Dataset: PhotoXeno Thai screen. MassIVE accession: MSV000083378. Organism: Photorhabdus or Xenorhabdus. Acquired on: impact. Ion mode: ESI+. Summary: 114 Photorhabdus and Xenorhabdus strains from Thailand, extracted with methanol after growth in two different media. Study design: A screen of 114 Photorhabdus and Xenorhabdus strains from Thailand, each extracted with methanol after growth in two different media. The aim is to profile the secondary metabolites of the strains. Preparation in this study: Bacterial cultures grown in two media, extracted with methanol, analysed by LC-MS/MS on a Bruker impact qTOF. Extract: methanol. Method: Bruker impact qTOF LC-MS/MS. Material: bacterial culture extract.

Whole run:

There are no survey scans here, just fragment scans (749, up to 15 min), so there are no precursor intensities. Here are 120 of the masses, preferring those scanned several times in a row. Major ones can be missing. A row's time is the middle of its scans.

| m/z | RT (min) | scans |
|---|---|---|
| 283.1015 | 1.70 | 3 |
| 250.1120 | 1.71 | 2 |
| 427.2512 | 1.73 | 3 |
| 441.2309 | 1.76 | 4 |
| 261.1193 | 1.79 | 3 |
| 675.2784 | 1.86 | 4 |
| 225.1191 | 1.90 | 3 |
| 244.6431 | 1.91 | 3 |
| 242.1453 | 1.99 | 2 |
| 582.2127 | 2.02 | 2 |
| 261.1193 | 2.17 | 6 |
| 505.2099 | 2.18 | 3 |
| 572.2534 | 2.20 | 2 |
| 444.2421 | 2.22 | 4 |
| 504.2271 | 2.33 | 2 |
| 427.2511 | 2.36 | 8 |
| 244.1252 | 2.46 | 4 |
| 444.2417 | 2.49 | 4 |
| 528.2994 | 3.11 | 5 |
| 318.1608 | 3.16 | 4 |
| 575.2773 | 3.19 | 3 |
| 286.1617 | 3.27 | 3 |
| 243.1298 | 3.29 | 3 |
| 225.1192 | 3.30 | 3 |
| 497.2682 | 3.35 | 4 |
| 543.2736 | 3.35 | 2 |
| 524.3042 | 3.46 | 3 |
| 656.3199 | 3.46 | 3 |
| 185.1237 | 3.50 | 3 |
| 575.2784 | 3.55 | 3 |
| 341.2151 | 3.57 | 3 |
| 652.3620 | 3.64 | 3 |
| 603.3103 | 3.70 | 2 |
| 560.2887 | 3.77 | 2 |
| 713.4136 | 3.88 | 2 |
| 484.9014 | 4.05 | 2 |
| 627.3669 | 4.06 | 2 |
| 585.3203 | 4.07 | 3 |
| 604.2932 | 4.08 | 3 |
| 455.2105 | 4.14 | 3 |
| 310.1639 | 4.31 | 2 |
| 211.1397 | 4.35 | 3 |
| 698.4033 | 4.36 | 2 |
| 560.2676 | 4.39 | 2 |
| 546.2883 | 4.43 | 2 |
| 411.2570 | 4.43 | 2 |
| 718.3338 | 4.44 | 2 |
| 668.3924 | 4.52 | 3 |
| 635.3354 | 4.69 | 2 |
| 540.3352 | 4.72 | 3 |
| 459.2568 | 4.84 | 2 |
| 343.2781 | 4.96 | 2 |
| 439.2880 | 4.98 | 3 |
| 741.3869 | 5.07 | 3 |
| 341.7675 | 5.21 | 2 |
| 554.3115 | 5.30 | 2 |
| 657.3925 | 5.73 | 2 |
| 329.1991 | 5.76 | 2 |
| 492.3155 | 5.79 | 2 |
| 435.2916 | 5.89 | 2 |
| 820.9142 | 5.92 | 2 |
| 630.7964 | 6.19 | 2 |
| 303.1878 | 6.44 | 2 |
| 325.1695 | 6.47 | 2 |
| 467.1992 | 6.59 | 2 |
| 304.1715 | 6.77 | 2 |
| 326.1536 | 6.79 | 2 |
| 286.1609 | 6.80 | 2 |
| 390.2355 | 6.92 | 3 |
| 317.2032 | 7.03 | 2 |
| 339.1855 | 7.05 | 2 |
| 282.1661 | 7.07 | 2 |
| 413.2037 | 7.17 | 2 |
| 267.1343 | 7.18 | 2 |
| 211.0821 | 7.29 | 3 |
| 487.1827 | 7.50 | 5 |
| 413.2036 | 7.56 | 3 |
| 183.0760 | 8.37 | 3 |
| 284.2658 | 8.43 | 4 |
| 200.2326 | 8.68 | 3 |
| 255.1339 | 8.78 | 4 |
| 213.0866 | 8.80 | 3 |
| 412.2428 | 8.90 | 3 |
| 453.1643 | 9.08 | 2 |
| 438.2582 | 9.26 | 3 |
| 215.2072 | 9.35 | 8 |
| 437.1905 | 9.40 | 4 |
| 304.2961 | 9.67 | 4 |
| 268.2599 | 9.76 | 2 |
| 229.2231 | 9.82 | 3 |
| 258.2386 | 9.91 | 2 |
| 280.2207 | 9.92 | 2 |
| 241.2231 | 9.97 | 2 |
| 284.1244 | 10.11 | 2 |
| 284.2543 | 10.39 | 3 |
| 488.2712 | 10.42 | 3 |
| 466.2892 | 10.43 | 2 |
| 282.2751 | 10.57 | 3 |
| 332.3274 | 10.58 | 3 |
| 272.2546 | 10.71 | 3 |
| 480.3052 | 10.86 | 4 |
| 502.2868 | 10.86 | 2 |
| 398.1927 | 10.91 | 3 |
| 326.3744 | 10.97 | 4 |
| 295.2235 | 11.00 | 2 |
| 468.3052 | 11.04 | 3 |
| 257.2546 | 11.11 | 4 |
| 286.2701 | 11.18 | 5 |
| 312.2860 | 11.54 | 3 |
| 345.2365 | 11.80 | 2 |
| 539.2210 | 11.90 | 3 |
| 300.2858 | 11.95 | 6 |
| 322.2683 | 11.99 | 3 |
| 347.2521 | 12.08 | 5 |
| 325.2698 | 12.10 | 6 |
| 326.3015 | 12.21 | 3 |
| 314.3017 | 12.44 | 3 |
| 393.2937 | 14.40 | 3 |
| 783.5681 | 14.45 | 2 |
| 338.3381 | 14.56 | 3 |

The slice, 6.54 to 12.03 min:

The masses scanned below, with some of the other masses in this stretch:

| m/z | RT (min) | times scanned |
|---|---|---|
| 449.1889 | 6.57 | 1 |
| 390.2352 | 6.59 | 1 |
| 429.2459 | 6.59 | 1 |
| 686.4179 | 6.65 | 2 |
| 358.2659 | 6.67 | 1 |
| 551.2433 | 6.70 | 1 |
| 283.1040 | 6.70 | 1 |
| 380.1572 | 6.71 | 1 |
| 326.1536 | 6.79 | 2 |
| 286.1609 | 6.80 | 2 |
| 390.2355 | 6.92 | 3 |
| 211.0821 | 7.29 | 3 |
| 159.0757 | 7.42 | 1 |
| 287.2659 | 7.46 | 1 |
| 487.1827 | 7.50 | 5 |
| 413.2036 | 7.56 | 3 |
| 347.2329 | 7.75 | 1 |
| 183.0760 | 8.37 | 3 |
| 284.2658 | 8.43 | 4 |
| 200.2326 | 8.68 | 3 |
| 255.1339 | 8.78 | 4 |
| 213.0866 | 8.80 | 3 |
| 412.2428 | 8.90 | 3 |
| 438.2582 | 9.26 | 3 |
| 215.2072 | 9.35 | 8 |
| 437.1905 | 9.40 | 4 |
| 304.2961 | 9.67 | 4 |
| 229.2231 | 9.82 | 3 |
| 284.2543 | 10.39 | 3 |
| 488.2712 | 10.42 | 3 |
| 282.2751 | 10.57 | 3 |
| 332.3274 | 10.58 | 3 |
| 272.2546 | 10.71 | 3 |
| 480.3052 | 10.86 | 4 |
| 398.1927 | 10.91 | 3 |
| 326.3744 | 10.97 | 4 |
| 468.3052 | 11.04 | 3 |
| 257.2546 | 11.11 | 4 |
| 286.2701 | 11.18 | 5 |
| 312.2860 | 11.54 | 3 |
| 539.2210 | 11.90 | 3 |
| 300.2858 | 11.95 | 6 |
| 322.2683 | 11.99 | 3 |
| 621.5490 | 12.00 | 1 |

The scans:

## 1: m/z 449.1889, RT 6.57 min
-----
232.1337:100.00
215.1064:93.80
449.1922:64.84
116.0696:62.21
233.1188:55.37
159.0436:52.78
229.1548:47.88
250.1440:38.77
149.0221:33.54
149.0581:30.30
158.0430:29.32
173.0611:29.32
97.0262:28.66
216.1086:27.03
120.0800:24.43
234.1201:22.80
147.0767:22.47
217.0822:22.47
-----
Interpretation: Tentative composition C22H29N2O8+. Confidence 0.58.
Structure candidates for C22H28N2O8 [M+H]+, most likely first:
CC(=O)NC1CC(=O)OC1C(O)C(=O)NC(CC(C)C)C1Cc2cccc(O)c2C(=O)O1: 0.15
none of these: 0.85
Annotated peaks:
m/z 449.1922 C22H29N2O8+ (precursor)
m/z 250.1440 C14H20NO3+
m/z 232.1337 C14H18NO2+
m/z 215.1064 C14H15O2+
m/z 159.0436 C10H7O2+
m/z 158.0430 C6H8NO4+
m/z 149.0581 C9H9O2+
m/z 149.0221 C8H5O3+
m/z 147.0767 C5H11N2O3+
m/z 116.0696 C5H10NO2+
m/z 97.0262 C5H5O2+

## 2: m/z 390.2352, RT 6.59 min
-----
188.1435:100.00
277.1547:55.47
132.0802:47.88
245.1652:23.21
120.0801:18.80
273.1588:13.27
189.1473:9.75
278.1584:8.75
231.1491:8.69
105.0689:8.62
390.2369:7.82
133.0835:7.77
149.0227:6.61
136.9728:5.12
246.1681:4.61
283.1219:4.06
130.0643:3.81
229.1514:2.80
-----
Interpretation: Tentative composition C21H32N3O4+. Confidence 0.78.
Annotated peaks:
m/z 390.2369 C21H32N3O4+ (precursor)
m/z 273.1588 C16H21N2O2+
m/z 245.1652 C15H21N2O+
m/z 231.1491 C14H19N2O+
m/z 188.1435 C13H18N+
m/z 149.0227 C8H5O3+
m/z 132.0802 C9H10N+
m/z 105.0689 C8H9+

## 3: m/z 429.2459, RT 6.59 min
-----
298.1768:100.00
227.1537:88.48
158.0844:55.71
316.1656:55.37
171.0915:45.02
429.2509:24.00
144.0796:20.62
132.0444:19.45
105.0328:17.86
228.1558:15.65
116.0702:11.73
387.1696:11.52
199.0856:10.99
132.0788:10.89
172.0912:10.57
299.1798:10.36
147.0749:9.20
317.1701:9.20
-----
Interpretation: C23H33N4O4+; most likely C23H32N4O4 as [M+H]+. No structure assigned. Confidence 0.80.
Annotated peaks:
m/z 429.2509 C23H33N4O4+ (precursor)
m/z 227.1537 C15H19N2+
m/z 199.0856 C12H11N2O+
m/z 171.0915 C11H11N2+
m/z 147.0749 C5H11N2O3+
m/z 144.0796 C10H10N+
m/z 132.0788 C9H10N+
m/z 132.0444 C8H6NO+
m/z 116.0702 C5H10NO2+
m/z 105.0328 C7H5O+

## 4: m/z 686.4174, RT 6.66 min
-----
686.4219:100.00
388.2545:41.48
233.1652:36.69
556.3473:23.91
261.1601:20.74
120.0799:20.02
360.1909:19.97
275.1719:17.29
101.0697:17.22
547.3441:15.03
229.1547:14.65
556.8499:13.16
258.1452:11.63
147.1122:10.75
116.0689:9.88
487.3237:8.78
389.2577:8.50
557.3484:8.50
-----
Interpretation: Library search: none. No formula scored well. Fragments with one fitting formula: 116.0689 C5H10NO2+, 101.0697 C4H9N2O+.

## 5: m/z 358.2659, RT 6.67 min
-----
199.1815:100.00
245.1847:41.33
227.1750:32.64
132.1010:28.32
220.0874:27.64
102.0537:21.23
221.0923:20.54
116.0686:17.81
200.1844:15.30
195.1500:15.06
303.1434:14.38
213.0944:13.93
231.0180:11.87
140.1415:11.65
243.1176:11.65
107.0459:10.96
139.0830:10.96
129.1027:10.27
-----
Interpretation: Tentative composition C18H36N3O4+. This scan alone may not settle the call. Confidence 0.75.
Structure candidates for C18H35N3O4 [M+H]+, most likely first:
Leu-leu-leu, CC(C)CC(N)C(=O)NC(CC(C)C)C(=O)NC(CC(C)C)C(=O)O: 0.14
Ile-Ile-Ile, CCC(C)C(N)C(=O)NC(C(=O)NC(C(=O)O)C(C)CC)C(C)CC: 0.07
Leu-Ile-Ile, CCC(C)C(NC(=O)C(NC(=O)C(N)CC(C)C)C(C)CC)C(=O)O: 0.05
Leu-Leu-Ile, CCC(C)C(NC(=O)C(CC(C)C)NC(=O)C(N)CC(C)C)C(=O)O: 0.03
none of these: 0.71
Annotated peaks:
m/z 245.1847 C12H25N2O3+
m/z 227.1750 C12H23N2O2+
m/z 199.1815 C11H23N2O+
m/z 195.1500 C11H19N2O+
m/z 140.1415 C9H18N+
m/z 132.1010 C6H14NO2+
m/z 129.1027 C6H13N2O+
m/z 116.0686 C5H10NO2+
m/z 107.0459 C2H7N2O3+
m/z 102.0537 C4H8NO2+

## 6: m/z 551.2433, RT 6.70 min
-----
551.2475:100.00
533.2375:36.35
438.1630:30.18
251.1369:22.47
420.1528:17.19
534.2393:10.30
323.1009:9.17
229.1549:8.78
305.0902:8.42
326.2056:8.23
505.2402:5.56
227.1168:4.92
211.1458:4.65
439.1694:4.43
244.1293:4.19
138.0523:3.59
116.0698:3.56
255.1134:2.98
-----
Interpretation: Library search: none. No formula scored well. Mass differences fit H2O to 533.2375, CH2O2 to 505.2402. Fragments with one fitting formula: 116.0698 C5H10NO2+.

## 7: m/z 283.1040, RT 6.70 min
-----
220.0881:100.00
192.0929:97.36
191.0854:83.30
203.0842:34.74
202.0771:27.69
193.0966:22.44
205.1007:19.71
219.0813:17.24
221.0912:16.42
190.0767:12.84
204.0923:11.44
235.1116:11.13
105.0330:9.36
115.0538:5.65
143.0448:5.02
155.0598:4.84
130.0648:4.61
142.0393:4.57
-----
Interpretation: Likely calcium adduct ion: CaC13H23O2S+. Confidence 0.59.

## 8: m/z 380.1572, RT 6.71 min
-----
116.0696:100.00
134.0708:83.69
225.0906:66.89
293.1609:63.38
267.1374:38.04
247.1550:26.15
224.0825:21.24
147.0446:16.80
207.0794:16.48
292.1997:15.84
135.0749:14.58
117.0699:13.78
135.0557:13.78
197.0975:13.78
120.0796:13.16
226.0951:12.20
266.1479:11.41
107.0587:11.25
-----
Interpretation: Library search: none. Formula candidates: C21H22N3O4+ 0.48. Fragments with one fitting formula: 116.0696 C5H10NO2+.

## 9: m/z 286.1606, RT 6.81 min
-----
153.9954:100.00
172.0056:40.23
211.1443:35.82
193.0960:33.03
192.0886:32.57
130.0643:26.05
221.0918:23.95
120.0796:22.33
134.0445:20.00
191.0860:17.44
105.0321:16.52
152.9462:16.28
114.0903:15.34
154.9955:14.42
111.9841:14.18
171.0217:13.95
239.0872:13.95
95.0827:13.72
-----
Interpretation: Tentative composition C14H24NO5+. This scan alone may not settle the call. Much of the strong signal is not assigned to this ion.

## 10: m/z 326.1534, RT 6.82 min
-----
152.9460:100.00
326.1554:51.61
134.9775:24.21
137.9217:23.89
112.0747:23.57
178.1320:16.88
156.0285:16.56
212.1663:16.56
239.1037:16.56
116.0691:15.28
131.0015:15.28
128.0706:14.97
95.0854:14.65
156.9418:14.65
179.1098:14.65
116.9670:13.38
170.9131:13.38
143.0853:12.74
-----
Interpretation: Composition C14H25NNaO6+; not identified further. Another ion of the same compound would help confirm this.

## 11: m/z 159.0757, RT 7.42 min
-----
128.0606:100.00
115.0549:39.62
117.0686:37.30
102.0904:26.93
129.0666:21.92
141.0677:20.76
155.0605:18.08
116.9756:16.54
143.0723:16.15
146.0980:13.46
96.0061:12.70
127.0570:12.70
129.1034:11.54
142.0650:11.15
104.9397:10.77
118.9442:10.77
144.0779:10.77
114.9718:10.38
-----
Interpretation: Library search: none. No formula scored well.

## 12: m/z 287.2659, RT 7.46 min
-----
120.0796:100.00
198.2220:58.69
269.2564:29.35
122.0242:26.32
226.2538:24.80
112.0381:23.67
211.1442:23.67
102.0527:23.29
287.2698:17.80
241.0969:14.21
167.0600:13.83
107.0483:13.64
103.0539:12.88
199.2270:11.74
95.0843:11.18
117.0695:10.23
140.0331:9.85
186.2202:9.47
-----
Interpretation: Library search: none. Formula candidates: C16H35N2O2+ 0.85. Top candidate: [M+H]+ of C16H34N2O2. Assuming C16H35N2O2+: fragment formulas: 269.2564 C16H33N2O+, 226.2538 C15H32N+, 198.2220 C13H28N+, 186.2202 C12H28N+, 117.0695 C9H9+, 107.0483 C7H7O+, 103.0539 C8H7+, 102.0527 C4H8NO2+, 95.0843 C7H11+. Mass differences fit H2O to 269.2564.

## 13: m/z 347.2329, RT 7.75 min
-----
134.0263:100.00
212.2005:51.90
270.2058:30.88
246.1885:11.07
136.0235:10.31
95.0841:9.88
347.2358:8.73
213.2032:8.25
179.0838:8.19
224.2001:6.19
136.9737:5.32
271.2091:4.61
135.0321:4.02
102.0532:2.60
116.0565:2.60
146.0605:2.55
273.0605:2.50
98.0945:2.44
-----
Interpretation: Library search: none. Formula candidates: C17H35N2O3S+ 0.12.

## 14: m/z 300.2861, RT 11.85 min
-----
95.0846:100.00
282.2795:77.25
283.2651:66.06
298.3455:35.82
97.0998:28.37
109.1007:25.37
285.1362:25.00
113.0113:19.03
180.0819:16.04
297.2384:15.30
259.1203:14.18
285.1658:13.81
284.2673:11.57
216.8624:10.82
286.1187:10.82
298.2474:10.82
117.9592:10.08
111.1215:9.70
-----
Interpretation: [M+H]+ of C18H37NO2; probably Palmitoylethanolamide, CCCCCCCCCCCCCCCC(=O)NCCO or a near isomer.

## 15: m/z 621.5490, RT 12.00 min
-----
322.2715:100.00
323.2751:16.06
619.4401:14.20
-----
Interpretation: Appears at about the same time as scan 14, and the two masses fit one molecule, C18H37NO2, as [M+H]+ there and [2M+Na]+ here. Tentatively Palmitoylethanolamide, CCCCCCCCCCCCCCCC(=O)NCCO or a related isomer (C18H37NO2, [2M+Na]+). Another ion of the same compound would help confirm this. Confidence 0.67.

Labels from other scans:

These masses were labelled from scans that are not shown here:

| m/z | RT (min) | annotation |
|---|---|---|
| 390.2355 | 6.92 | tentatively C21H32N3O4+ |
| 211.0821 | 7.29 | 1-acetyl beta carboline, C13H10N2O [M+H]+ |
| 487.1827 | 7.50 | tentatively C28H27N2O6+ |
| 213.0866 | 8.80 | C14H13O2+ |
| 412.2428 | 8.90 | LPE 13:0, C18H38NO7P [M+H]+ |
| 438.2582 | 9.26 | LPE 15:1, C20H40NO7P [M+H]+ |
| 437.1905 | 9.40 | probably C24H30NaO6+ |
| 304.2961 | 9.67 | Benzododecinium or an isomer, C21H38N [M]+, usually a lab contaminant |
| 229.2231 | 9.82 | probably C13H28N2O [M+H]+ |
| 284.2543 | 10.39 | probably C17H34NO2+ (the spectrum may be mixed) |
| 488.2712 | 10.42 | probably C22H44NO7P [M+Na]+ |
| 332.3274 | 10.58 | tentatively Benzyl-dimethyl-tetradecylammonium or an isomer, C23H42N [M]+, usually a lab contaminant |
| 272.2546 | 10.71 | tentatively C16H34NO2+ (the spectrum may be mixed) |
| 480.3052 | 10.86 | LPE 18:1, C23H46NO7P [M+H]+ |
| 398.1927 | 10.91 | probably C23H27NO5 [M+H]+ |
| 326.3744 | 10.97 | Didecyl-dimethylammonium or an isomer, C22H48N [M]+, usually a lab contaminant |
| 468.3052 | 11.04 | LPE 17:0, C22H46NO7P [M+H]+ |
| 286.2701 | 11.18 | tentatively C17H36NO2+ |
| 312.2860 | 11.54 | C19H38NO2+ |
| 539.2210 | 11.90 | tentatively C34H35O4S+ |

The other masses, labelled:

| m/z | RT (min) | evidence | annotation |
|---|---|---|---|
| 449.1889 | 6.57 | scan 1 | tentatively C22H29N2O8+ |
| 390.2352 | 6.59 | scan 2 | tentatively C21H32N3O4+ |
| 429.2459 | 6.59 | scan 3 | probably C23H32N4O4 [M+H]+ |
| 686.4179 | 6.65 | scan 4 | unknown |
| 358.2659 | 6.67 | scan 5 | tentatively C18H36N3O4+ |
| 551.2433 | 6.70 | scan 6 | unknown |
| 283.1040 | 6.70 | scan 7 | probably a calcium adduct ion |
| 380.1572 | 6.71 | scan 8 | unknown |
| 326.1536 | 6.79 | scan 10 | probably C14H25NNaO6+ |
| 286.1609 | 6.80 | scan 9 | tentatively C14H24NO5+ (the spectrum may be mixed) |
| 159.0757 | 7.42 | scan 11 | unknown |
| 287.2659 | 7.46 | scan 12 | unknown |
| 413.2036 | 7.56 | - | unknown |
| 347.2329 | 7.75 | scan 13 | unknown |
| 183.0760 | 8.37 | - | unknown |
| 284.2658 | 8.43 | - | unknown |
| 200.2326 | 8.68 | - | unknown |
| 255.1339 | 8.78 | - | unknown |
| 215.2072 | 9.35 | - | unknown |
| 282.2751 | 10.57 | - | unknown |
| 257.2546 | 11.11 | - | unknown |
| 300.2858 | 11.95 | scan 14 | likely Palmitoylethanolamide or an isomer, C18H37NO2 [M+H]+ |
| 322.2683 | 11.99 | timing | probably [M+Na]+ of the molecule that gives 300.2858 (likely Palmitoylethanolamide or an isomer) |
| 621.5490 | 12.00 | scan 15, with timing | probably [2M+Na]+ of the molecule that gives 300.2858 (likely Palmitoylethanolamide or an isomer) |

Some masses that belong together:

- At 11.95 min, 3 masses probably come from one molecule, likely Palmitoylethanolamide or an isomer (C18H37NO2): 300.2858 [M+H]+, 322.2683 [M+Na]+ and 621.5490 [2M+Na]+.